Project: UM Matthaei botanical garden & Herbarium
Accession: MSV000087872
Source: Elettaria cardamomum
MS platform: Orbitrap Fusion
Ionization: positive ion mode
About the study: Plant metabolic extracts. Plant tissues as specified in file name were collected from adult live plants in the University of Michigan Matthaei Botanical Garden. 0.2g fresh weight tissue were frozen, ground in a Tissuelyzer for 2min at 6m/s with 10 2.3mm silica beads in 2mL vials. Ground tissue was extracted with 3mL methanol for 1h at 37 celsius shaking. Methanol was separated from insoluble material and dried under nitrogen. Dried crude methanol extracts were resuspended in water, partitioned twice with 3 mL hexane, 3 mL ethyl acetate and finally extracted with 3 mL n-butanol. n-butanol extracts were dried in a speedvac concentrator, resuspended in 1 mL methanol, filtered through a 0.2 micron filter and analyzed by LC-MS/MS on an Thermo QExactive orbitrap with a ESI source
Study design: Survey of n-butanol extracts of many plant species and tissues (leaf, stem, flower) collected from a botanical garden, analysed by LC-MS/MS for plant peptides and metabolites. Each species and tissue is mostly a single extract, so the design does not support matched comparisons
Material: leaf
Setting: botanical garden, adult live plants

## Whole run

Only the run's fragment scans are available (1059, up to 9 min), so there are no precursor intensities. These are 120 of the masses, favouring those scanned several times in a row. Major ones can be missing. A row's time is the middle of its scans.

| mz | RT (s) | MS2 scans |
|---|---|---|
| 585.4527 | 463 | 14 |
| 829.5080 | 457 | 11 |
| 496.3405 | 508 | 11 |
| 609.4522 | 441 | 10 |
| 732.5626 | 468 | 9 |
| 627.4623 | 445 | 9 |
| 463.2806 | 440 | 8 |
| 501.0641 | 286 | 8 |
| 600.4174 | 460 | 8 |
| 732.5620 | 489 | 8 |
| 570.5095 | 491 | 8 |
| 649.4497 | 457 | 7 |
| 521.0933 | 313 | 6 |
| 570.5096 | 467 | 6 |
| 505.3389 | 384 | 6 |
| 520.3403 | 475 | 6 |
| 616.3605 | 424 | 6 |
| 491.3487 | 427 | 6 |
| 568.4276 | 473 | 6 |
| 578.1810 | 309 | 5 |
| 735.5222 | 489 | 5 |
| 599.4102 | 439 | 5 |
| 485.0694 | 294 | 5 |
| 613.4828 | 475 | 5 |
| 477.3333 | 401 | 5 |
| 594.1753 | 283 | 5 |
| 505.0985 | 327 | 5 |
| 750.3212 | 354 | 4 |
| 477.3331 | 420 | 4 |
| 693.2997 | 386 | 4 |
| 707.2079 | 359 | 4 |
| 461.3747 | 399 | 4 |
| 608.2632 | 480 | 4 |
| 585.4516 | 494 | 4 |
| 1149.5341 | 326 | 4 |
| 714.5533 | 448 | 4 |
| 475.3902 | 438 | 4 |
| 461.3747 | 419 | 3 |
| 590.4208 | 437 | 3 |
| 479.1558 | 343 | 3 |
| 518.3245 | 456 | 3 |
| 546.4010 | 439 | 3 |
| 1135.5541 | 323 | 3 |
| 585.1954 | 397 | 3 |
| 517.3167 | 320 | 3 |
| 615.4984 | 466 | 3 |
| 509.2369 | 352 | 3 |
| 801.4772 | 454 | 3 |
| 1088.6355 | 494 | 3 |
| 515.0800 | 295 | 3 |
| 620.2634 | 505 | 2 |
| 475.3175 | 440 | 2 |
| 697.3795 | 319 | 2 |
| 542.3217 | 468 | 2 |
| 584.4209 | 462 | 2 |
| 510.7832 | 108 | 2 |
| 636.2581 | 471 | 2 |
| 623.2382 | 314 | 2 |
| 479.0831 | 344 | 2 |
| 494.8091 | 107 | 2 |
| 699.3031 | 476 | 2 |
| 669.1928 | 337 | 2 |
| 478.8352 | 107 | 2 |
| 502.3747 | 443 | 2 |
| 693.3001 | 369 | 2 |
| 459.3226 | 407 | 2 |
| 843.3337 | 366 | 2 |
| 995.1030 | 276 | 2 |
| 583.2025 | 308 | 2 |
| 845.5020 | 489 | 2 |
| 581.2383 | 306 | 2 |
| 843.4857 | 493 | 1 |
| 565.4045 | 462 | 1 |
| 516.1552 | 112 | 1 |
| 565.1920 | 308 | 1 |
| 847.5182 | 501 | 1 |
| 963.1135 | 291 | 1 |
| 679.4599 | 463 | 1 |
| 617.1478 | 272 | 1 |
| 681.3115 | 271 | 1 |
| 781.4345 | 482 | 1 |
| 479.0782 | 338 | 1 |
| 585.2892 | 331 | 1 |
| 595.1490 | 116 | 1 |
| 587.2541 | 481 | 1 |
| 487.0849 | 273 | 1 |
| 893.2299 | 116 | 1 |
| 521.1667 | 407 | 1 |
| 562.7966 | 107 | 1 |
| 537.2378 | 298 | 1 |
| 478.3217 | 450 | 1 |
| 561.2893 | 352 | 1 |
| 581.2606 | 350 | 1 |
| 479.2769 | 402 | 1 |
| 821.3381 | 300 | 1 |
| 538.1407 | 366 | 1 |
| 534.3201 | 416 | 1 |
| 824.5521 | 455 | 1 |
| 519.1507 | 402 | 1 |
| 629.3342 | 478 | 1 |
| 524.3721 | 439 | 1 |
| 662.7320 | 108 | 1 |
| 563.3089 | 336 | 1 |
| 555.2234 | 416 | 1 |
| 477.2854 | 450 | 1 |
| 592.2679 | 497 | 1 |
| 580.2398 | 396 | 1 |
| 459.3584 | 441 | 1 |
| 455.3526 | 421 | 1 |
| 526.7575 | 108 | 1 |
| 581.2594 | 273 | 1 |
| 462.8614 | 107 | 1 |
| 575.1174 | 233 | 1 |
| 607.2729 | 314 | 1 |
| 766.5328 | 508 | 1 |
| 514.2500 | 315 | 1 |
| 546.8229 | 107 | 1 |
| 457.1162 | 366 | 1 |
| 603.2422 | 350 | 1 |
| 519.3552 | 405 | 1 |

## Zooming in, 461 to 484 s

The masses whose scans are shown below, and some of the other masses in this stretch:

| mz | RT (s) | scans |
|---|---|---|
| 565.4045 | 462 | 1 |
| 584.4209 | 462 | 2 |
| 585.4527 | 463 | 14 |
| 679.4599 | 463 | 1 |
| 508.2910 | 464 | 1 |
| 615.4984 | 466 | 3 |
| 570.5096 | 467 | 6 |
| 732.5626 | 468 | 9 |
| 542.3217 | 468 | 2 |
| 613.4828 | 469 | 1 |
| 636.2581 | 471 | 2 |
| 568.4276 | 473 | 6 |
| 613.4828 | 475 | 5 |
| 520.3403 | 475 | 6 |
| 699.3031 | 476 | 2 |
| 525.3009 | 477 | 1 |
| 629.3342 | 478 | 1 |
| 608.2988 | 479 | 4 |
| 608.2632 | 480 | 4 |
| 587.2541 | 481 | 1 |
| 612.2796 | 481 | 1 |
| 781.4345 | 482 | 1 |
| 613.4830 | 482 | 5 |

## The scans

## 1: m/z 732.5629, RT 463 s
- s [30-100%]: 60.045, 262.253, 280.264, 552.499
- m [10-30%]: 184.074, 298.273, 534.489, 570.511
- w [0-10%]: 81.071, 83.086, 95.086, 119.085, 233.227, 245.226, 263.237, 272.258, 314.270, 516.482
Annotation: Ion C40H78NO10+, likely [M+H]+ of C40H77NO10; structure open. Class: Sphingolipids.
Peak formulas, by exact mass: 570.511 C34H68NO5+; 552.499 C34H66NO4+; 534.489 C34H64NO3+; 314.270 C18H36NO3+; 298.273 C18H36NO2+; 280.264 C18H34NO+; 272.258 C16H34NO2+; 263.237 C18H31O+; 262.253 C18H32N+; 245.226 C18H29+; 60.045 C2H6NO+

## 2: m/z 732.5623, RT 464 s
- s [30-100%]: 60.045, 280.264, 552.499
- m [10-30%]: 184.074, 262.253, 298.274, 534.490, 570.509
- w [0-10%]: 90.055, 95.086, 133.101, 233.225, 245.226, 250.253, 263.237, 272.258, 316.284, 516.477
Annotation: Ion C40H78NO10+, likely [M+H]+ of C40H77NO10; structure open. Class: Sphingolipids.
Peak formulas, by exact mass: 570.509 C34H68NO5+; 552.499 C34H66NO4+; 534.490 C34H64NO3+; 298.274 C18H36NO2+; 280.264 C18H34NO+; 272.258 C16H34NO2+; 263.237 C18H31O+; 262.253 C18H32N+; 60.045 C2H6NO+

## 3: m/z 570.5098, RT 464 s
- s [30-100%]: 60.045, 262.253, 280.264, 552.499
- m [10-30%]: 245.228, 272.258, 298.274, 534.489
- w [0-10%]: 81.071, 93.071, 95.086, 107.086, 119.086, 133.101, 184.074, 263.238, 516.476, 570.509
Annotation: Ion formula C34H68NO5+; adduct and structure open.
Peak formulas, by exact mass: 570.509 C34H68NO5+ precursor; 552.499 C34H66NO4+; 534.489 C34H64NO3+; 516.476 C34H62NO2+; 298.274 C18H36NO2+; 280.264 C18H34NO+; 272.258 C16H34NO2+; 263.238 C18H31O+; 262.253 C18H32N+; 245.228 C18H29+; 133.101 C10H13+; 119.086 C9H11+; 107.086 C8H11+; 95.086 C7H11+; 93.071 C7H9+; 81.071 C6H9+; 60.045 C2H6NO+

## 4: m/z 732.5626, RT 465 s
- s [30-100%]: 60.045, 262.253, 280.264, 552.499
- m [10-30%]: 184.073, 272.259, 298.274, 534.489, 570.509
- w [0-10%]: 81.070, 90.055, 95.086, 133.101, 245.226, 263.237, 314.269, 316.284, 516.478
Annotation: Ion C40H78NO10+, likely [M+H]+ of C40H77NO10; structure open. Class: Sphingolipids.
Peak formulas, by exact mass: 570.509 C34H68NO5+; 552.499 C34H66NO4+; 534.489 C34H64NO3+; 316.284 C18H38NO3+; 298.274 C18H36NO2+; 280.264 C18H34NO+; 272.259 C16H34NO2+; 263.237 C18H31O+; 262.253 C18H32N+; 245.226 C18H29+; 60.045 C2H6NO+

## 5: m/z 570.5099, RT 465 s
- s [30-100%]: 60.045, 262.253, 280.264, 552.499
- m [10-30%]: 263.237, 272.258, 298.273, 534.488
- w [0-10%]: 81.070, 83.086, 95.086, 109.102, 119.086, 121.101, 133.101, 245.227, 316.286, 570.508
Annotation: Ion formula C34H68NO5+; adduct and structure open.
Peak formulas, by exact mass: 570.508 C34H68NO5+ precursor; 552.499 C34H66NO4+; 534.488 C34H64NO3+; 316.286 C18H38NO3+; 298.273 C18H36NO2+; 280.264 C18H34NO+; 272.258 C16H34NO2+; 263.237 C18H31O+; 262.253 C18H32N+; 245.227 C18H29+; 133.101 C10H13+; 121.101 C9H13+; 119.086 C9H11+; 109.102 C8H13+; 95.086 C7H11+; 83.086 C6H11+; 81.070 C6H9+; 60.045 C2H6NO+

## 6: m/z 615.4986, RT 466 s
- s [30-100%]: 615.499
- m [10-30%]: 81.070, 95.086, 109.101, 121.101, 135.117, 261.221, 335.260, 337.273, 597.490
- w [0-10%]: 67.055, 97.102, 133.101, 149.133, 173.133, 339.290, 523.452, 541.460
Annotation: Ion C39H67O5+, likely [M+H]+ of C39H66O5; structure open. Class: Glycerolipids.
Peak formulas, by exact mass: 615.499 C39H67O5+ precursor; 597.490 C39H65O4+; 541.460 C36H61O3+; 523.452 C36H59O2+; 339.290 C21H39O3+; 337.273 C21H37O3+; 335.260 C21H35O3+; 261.221 C18H29O+; 173.133 C13H17+; 149.133 C11H17+; 135.117 C10H15+; 133.101 C10H13+; 121.101 C9H13+; 109.101 C8H13+; 97.102 C7H13+; 95.086 C7H11+; 81.070 C6H9+; 67.055 C5H7+

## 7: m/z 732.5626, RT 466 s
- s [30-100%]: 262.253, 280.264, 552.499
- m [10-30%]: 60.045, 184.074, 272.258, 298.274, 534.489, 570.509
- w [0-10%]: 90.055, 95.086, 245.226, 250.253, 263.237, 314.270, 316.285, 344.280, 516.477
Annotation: Ion C40H78NO10+, likely [M+H]+ of C40H77NO10; structure open. Class: Sphingolipids.
Peak formulas, by exact mass: 570.509 C34H68NO5+; 552.499 C34H66NO4+; 534.489 C34H64NO3+; 314.270 C18H36NO3+; 298.274 C18H36NO2+; 280.264 C18H34NO+; 272.258 C16H34NO2+; 263.237 C18H31O+; 262.253 C18H32N+; 245.226 C18H29+; 60.045 C2H6NO+

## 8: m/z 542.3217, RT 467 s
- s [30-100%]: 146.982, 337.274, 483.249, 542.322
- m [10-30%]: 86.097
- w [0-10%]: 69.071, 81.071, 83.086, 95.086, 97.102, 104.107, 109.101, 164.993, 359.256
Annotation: Ion C26H50NNaO7P+, likely [M+Na]+ of C26H50NO7P; structure open.
Peak formulas, by exact mass: 542.322 C26H50NNaO7P+ precursor; 483.249 C23H41NaO7P+; 359.256 C21H36NaO3+; 337.274 C21H37O3+; 146.982 C2H5NaO4P+; 86.097 C5H12N+

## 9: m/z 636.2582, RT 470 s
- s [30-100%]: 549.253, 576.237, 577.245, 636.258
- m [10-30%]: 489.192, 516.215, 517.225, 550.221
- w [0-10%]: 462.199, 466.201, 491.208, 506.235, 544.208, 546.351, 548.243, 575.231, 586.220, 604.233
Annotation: Losses from the precursor: C2H4O2 to 576.237. Formula candidates: C38H38NO8+, score 0.61; C30H42N3O10S+, score 0.11. The first would be C38H37NO8 as [M+H]+. Assuming C38H38NO8+: assigned ions: 604.233 C37H34NO7+, 586.220 C37H32NO6+, 576.237 C36H34NO6+, 550.221 C34H32NO6+, 548.243 C35H34NO5+, 516.215 C34H30NO4+, 506.235 C33H32NO4+, 491.208 C29H31O7+, 489.192 C29H29O7+, 466.201 C30H28NO4+.

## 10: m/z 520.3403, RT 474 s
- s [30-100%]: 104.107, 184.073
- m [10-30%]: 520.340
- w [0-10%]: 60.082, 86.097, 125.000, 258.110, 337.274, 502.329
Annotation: Fragments are those of a lysophosphatidylcholine. Mass fits LPC 18:2, C26H50NO7P, as [M+H]+.
Peak formulas, by exact mass: 520.340 C26H51NO7P+ precursor; 502.329 C26H49NO6P+; 184.073 C5H15NO4P+; 104.107 C5H14NO+; 86.097 C5H12N+

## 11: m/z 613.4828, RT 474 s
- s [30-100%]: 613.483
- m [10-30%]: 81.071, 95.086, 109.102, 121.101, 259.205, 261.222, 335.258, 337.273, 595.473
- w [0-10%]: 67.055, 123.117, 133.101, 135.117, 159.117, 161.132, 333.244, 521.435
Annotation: Ion C39H65O5+, likely [M+H]+ of C39H64O5; structure open. Class: Glycerolipids.
Peak formulas, by exact mass: 613.483 C39H65O5+ precursor; 595.473 C39H63O4+; 521.435 C36H57O2+; 337.273 C21H37O3+; 335.258 C21H35O3+; 333.244 C21H33O3+; 261.222 C18H29O+; 259.205 C18H27O+; 161.132 C12H17+; 159.117 C12H15+; 135.117 C10H15+; 133.101 C10H13+; 123.117 C9H15+; 121.101 C9H13+; 109.102 C8H13+; 95.086 C7H11+; 81.071 C6H9+; 67.055 C5H7+

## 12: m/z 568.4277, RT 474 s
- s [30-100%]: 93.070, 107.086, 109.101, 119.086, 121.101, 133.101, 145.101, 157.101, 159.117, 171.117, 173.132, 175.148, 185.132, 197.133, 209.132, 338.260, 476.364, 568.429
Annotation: Low-mass fragments fit 173.132 C13H17+, 171.117 C13H15+, 159.117 C12H15+, 157.101 C12H13+, 145.101 C11H13+, 133.101 C10H13+, 121.101 C9H13+, 119.086 C9H11+, 109.101 C8H13+, 107.086 C8H11+, 93.070 C7H9+. Formula candidates: C36H59NO2P+, score 0.13.

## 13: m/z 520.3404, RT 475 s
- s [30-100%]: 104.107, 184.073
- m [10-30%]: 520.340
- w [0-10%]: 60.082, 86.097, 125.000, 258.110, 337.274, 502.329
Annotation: Fragments are those of a lysophosphatidylcholine. Mass fits LPC 18:2, C26H50NO7P, as [M+H]+.
Peak formulas, by exact mass: 520.340 C26H51NO7P+ precursor; 502.329 C26H49NO6P+; 184.073 C5H15NO4P+; 104.107 C5H14NO+; 86.097 C5H12N+

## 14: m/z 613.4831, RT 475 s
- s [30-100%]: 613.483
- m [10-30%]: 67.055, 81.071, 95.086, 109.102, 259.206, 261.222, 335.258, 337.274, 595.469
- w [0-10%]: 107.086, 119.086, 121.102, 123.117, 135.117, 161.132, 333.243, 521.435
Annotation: Ion C39H65O5+, likely [M+H]+ of C39H64O5; structure open. Class: Glycerolipids.
Peak formulas, by exact mass: 613.483 C39H65O5+ precursor; 521.435 C36H57O2+; 337.274 C21H37O3+; 335.258 C21H35O3+; 333.243 C21H33O3+; 261.222 C18H29O+; 259.206 C18H27O+; 161.132 C12H17+; 135.117 C10H15+; 123.117 C9H15+; 121.102 C9H13+; 119.086 C9H11+; 109.102 C8H13+; 107.086 C8H11+; 95.086 C7H11+; 81.071 C6H9+; 67.055 C5H7+

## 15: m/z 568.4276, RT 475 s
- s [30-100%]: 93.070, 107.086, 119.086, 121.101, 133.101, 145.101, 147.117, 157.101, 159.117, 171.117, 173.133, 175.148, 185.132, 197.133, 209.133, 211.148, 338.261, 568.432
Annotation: Low-mass fragments fit 173.133 C13H17+, 171.117 C13H15+, 159.117 C12H15+, 157.101 C12H13+, 147.117 C11H15+, 145.101 C11H13+, 133.101 C10H13+, 121.101 C9H13+, 119.086 C9H11+, 107.086 C8H11+, 93.070 C7H9+. Formula candidates: C36H59NO2P+, score 0.13.

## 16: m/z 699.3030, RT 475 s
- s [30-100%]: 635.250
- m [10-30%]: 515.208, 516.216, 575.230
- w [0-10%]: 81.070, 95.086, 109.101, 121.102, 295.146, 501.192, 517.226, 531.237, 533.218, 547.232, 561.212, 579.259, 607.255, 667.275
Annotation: Ion C38H43N4O9+, likely [M+H]+ of C38H42N4O9; structure open. Class: Tetrapyrroles and derivatives.
Chance of each structure for C38H42N4O9 [M+H]+: COC(=O)CCC1=C(CC(=O)OC)c2cc3[nH]c(cc4nc(cc5[nH]c(cc1n2)c(CCC(=O)OC)c5CC(=O)OC)C(C)(C)C4=O)c(C)c3C: 0.09; COC(=O)CCC1=C(CC(=O)OC)c2cc3[nH]c(cc4nc(cc5[nH]c(cc1n2)c(CCC(=O)OC)c5CC(=O)OC)C(=O)C4(C)C)c(C)c3C: 0.05; CCc1c(C)c2cc3[nH]c(cc4nc(c(C(=O)C(=O)OC)c5nc(cc1[nH]2)C(C)=C5C(=O)OC)C(CCC(=O)OC)C4C)c(C)c3CC(=O)OC (in silico): 0.05; CCc1c(C)c2cc3[nH]c(cc4nc(c(C(C(=O)OC)C(=O)OC)c5nc(cc1[nH]2)C(C)=C5C(=O)OC)C(CCC(=O)OC)C4C)c(C)c3C=O (in silico): 0.04; not listed: 0.77
Peak formulas, by exact mass: 635.250 C36H35N4O7+; 607.255 C35H35N4O6+; 575.230 C33H35O9+; 561.212 C32H33O9+; 516.216 C34H30NO4+; 515.208 C31H31O7+

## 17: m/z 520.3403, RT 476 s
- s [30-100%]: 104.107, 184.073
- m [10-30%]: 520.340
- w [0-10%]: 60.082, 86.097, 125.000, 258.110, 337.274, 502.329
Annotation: LPC 18:2, C26H50NO7P, [M+H]+; lysophosphatidylcholine by its class-specific fragments. Double-bond position and branching are not determined.
Peak formulas, by exact mass: 520.340 C26H51NO7P+ precursor; 502.329 C26H49NO6P+; 184.073 C5H15NO4P+; 104.107 C5H14NO+; 86.097 C5H12N+

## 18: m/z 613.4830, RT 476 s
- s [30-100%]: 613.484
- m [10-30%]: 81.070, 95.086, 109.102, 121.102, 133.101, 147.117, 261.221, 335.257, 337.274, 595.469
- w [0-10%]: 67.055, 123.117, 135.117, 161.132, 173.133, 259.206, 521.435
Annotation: Ion C39H65O5+, likely [M+H]+ of C39H64O5; structure open. Class: Glycerolipids.
Peak formulas, by exact mass: 613.484 C39H65O5+ precursor; 521.435 C36H57O2+; 337.274 C21H37O3+; 335.257 C21H35O3+; 261.221 C18H29O+; 259.206 C18H27O+; 173.133 C13H17+; 161.132 C12H17+; 147.117 C11H15+; 135.117 C10H15+; 133.101 C10H13+; 123.117 C9H15+; 121.102 C9H13+; 109.102 C8H13+; 95.086 C7H11+; 81.070 C6H9+; 67.055 C5H7+

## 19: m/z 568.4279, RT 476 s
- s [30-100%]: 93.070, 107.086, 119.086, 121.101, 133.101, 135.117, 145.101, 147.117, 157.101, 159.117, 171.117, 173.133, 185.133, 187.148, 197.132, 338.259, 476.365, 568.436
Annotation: Low-mass fragments fit 173.133 C13H17+, 171.117 C13H15+, 159.117 C12H15+, 157.101 C12H13+, 147.117 C11H15+, 145.101 C11H13+, 135.117 C10H15+, 133.101 C10H13+, 121.101 C9H13+, 119.086 C9H11+, 107.086 C8H11+, 93.070 C7H9+. Formula candidates: C36H59NO2P+, score 0.12.

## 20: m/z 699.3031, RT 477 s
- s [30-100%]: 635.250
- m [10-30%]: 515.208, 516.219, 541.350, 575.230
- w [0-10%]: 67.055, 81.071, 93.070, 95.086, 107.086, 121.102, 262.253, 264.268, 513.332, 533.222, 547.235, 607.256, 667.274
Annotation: Ion C38H43N4O9+, likely [M+H]+ of C38H42N4O9; structure open. Class: Tetrapyrroles and derivatives.
Chance of each structure for C38H42N4O9 [M+H]+: COC(=O)CCC1=C(CC(=O)OC)c2cc3[nH]c(cc4nc(cc5[nH]c(cc1n2)c(CCC(=O)OC)c5CC(=O)OC)C(C)(C)C4=O)c(C)c3C: 0.09; COC(=O)CCC1=C(CC(=O)OC)c2cc3[nH]c(cc4nc(cc5[nH]c(cc1n2)c(CCC(=O)OC)c5CC(=O)OC)C(=O)C4(C)C)c(C)c3C: 0.05; CCc1c(C)c2cc3[nH]c(cc4nc(c(C(=O)C(=O)OC)c5nc(cc1[nH]2)C(C)=C5C(=O)OC)C(CCC(=O)OC)C4C)c(C)c3CC(=O)OC (in silico): 0.05; CCc1c(C)c2cc3[nH]c(cc4nc(c(C(C(=O)OC)C(=O)OC)c5nc(cc1[nH]2)C(C)=C5C(=O)OC)C(CCC(=O)OC)C4C)c(C)c3C=O (in silico): 0.04; not listed: 0.77
Peak formulas, by exact mass: 667.274 C37H39N4O8+; 635.250 C36H35N4O7+; 607.256 C35H35N4O6+; 516.219 C34H30NO4+; 515.208 C31H31O7+; 262.253 C18H32N+; 93.070 C7H9+; 81.071 C6H9+; 67.055 C5H7+

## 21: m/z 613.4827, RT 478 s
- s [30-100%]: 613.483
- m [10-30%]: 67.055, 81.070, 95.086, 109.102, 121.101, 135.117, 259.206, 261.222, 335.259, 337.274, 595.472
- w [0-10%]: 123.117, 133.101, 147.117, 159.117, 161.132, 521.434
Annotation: Ion C39H65O5+, likely [M+H]+ of C39H64O5; structure open. Class: Glycerolipids.
Peak formulas, by exact mass: 613.483 C39H65O5+ precursor; 595.472 C39H63O4+; 521.434 C36H57O2+; 337.274 C21H37O3+; 335.259 C21H35O3+; 261.222 C18H29O+; 259.206 C18H27O+; 161.132 C12H17+; 159.117 C12H15+; 147.117 C11H15+; 135.117 C10H15+; 133.101 C10H13+; 123.117 C9H15+; 121.101 C9H13+; 109.102 C8H13+; 95.086 C7H11+; 81.070 C6H9+; 67.055 C5H7+

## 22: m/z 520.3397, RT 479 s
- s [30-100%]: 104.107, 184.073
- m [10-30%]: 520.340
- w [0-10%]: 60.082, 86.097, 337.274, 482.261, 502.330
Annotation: Level 3: LPC 18:2 | C26H50NO7P | [M+H]+.
Peak formulas, by exact mass: 520.340 C26H51NO7P+ precursor; 502.330 C26H49NO6P+; 184.073 C5H15NO4P+; 104.107 C5H14NO+; 86.097 C5H12N+

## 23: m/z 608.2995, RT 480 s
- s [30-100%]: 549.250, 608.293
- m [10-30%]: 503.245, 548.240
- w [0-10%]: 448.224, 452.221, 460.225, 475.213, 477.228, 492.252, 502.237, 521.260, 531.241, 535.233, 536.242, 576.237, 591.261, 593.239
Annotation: Formula candidates: C31H47NO9P+, score 0.17.

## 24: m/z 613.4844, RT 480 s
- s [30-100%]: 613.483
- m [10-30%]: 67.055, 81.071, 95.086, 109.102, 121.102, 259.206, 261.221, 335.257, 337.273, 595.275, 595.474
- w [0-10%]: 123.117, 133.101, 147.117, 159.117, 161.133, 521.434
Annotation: Ion C39H65O5+, likely [M+H]+ of C39H64O5; structure open. Class: Glycerolipids.
Peak formulas, by exact mass: 613.483 C39H65O5+ precursor; 595.474 C39H63O4+; 521.434 C36H57O2+; 337.273 C21H37O3+; 335.257 C21H35O3+; 261.221 C18H29O+; 259.206 C18H27O+; 161.133 C12H17+; 159.117 C12H15+; 147.117 C11H15+; 133.101 C10H13+; 123.117 C9H15+; 121.102 C9H13+; 109.102 C8H13+; 95.086 C7H11+; 81.071 C6H9+; 67.055 C5H7+

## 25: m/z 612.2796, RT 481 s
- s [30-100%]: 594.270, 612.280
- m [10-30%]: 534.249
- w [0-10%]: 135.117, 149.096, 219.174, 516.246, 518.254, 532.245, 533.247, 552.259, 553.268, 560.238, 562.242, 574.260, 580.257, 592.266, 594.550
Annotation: Losses from the precursor: H2O to 594.270. Formula candidates: C33H41F2N3O4P+, score 0.32; C34H41ClF2N3O3+, score 0.32.

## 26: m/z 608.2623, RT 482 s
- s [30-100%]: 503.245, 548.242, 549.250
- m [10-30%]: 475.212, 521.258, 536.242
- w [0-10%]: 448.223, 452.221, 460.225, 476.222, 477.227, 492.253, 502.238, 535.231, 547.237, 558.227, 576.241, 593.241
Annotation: Ion formula probably C35H35N4O6+. What was isolated is the M+1 isotope of that ion.

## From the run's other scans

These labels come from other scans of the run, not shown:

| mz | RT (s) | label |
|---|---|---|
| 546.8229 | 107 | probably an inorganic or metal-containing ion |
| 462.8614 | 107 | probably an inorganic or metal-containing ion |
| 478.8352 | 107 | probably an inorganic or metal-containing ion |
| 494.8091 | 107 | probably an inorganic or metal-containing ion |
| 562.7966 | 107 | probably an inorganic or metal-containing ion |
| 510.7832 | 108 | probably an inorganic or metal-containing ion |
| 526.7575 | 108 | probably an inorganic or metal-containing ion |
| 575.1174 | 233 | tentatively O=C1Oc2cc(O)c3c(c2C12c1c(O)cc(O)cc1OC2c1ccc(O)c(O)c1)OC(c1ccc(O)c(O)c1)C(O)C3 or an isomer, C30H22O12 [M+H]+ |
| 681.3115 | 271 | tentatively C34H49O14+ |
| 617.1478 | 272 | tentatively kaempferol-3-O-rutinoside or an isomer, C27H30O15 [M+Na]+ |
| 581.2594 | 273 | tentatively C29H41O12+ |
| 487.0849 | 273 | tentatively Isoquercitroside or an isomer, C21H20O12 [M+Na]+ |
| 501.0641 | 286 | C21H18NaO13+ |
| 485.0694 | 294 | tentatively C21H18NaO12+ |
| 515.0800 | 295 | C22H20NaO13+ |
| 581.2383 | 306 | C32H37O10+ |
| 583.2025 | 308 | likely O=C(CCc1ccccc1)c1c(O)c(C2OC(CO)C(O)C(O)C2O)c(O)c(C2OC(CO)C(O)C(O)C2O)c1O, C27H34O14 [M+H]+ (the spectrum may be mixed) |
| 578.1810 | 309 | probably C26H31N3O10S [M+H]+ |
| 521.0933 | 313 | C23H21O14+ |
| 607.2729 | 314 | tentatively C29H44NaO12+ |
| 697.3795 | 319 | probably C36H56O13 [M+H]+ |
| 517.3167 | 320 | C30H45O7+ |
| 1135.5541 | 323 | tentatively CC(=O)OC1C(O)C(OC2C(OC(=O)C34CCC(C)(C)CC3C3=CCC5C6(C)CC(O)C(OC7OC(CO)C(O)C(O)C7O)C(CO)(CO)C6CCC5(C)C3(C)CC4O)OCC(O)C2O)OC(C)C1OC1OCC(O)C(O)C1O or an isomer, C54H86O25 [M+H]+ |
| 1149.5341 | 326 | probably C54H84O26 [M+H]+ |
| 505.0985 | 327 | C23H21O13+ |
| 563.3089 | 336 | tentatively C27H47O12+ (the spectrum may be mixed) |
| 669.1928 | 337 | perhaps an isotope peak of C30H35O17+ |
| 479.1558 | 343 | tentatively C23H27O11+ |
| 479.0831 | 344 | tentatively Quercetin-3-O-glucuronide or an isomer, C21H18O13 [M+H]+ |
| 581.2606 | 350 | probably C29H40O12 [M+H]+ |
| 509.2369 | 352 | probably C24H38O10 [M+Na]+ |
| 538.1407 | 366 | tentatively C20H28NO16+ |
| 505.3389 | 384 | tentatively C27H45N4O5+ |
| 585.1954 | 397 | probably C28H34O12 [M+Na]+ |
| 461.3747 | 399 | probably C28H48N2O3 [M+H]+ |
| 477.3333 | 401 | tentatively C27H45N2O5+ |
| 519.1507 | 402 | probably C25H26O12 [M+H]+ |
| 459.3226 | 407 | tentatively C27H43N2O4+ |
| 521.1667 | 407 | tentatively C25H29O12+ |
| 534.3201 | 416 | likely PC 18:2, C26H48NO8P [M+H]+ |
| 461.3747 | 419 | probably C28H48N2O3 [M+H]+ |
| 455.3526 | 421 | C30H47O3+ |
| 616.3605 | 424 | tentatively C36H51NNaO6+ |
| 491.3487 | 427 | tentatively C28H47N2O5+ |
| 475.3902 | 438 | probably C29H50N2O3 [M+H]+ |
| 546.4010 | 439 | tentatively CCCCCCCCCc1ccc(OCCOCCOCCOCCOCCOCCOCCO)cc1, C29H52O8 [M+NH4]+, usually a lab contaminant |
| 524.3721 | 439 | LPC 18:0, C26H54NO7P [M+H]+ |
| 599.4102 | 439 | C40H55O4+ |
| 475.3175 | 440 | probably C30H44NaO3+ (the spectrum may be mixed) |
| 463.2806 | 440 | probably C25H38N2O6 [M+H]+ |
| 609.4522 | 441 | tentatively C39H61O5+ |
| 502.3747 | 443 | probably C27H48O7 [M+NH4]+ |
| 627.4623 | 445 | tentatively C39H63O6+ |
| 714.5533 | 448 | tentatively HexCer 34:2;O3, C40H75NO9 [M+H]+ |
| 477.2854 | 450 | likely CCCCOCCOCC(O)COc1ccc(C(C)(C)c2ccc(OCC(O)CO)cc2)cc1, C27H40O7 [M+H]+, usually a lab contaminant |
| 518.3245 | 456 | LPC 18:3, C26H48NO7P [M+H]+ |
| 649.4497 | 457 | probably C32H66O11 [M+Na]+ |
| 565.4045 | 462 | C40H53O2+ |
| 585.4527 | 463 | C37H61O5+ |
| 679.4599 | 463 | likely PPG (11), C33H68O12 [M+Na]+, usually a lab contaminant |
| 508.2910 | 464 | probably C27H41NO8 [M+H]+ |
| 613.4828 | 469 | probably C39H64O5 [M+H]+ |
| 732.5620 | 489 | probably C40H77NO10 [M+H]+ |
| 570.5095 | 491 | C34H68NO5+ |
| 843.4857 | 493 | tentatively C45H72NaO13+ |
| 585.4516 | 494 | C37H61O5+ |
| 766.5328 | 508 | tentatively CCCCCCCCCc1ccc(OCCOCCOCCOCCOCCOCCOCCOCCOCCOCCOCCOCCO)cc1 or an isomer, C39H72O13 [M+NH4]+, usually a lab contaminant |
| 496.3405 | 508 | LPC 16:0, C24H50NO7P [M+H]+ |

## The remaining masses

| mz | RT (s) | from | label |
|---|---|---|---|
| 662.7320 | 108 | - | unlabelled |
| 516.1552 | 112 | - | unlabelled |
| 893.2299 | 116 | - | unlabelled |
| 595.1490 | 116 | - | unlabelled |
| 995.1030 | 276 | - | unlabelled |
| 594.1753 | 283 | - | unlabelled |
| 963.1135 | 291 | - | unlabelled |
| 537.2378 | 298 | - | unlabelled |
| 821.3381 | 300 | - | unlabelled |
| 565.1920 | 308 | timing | probably [M+H-H2O]+ of the molecule that gives 583.2025 (C27H34O14) |
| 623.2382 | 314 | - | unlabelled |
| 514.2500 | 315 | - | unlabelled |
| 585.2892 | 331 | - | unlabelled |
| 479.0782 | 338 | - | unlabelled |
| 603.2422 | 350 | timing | probably [M+Na]+ of the molecule that gives 581.2606 (C29H40O12) |
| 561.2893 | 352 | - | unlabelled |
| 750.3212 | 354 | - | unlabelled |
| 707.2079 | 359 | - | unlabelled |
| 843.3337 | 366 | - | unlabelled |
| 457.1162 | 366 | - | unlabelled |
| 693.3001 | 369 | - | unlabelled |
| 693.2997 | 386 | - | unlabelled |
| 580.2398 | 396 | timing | probably [M+NH4]+ of the molecule that gives 585.1954 (C28H34O12) |
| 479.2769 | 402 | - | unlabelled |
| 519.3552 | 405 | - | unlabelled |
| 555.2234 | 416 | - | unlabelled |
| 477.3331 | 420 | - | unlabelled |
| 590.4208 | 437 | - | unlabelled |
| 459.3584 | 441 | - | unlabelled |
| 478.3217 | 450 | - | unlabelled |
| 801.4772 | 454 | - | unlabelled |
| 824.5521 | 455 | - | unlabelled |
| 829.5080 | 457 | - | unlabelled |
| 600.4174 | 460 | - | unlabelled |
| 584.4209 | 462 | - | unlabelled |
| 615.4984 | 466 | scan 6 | probably C39H66O5 [M+H]+ |
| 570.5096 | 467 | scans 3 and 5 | C34H68NO5+ |
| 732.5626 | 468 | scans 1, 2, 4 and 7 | probably C40H77NO10 [M+H]+ |
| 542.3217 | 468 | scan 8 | probably C26H50NO7P [M+Na]+ |
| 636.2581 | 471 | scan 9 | unlabelled |
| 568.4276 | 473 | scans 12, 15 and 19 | unlabelled |
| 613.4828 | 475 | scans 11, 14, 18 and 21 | probably C39H64O5 [M+H]+ |
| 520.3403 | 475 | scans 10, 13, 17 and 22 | LPC 18:2, C26H50NO7P [M+H]+ |
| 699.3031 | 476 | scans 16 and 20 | probably C38H42N4O9 [M+H]+ |
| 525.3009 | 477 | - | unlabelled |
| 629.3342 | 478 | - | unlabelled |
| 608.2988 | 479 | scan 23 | unlabelled |
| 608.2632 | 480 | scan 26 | perhaps an isotope peak of C35H35N4O6+ |
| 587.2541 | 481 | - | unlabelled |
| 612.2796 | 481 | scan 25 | unlabelled |
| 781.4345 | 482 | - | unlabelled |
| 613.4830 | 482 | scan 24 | probably C39H64O5 [M+H]+ |
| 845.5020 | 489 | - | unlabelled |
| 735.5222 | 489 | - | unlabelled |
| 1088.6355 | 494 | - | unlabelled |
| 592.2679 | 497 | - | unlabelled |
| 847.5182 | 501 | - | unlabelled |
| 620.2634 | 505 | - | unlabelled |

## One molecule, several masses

- At 308 s, 2 masses probably come from one molecule, likely O=C(CCc1ccccc1)c1c(O)c(C2OC(CO)C(O)C(O)C2O)c(O)c(C2OC(CO)C(O)C(O)C2O)c1O (C27H34O14): 583.2025 [M+H]+ and 565.1920 [M+H-H2O]+.
- At 350 s, 2 masses probably come from one molecule, C29H40O12: 581.2606 [M+H]+ and 603.2422 [M+Na]+.
- At 397 s, 2 masses probably come from one molecule, C28H34O12: 585.1954 [M+Na]+ and 580.2398 [M+NH4]+.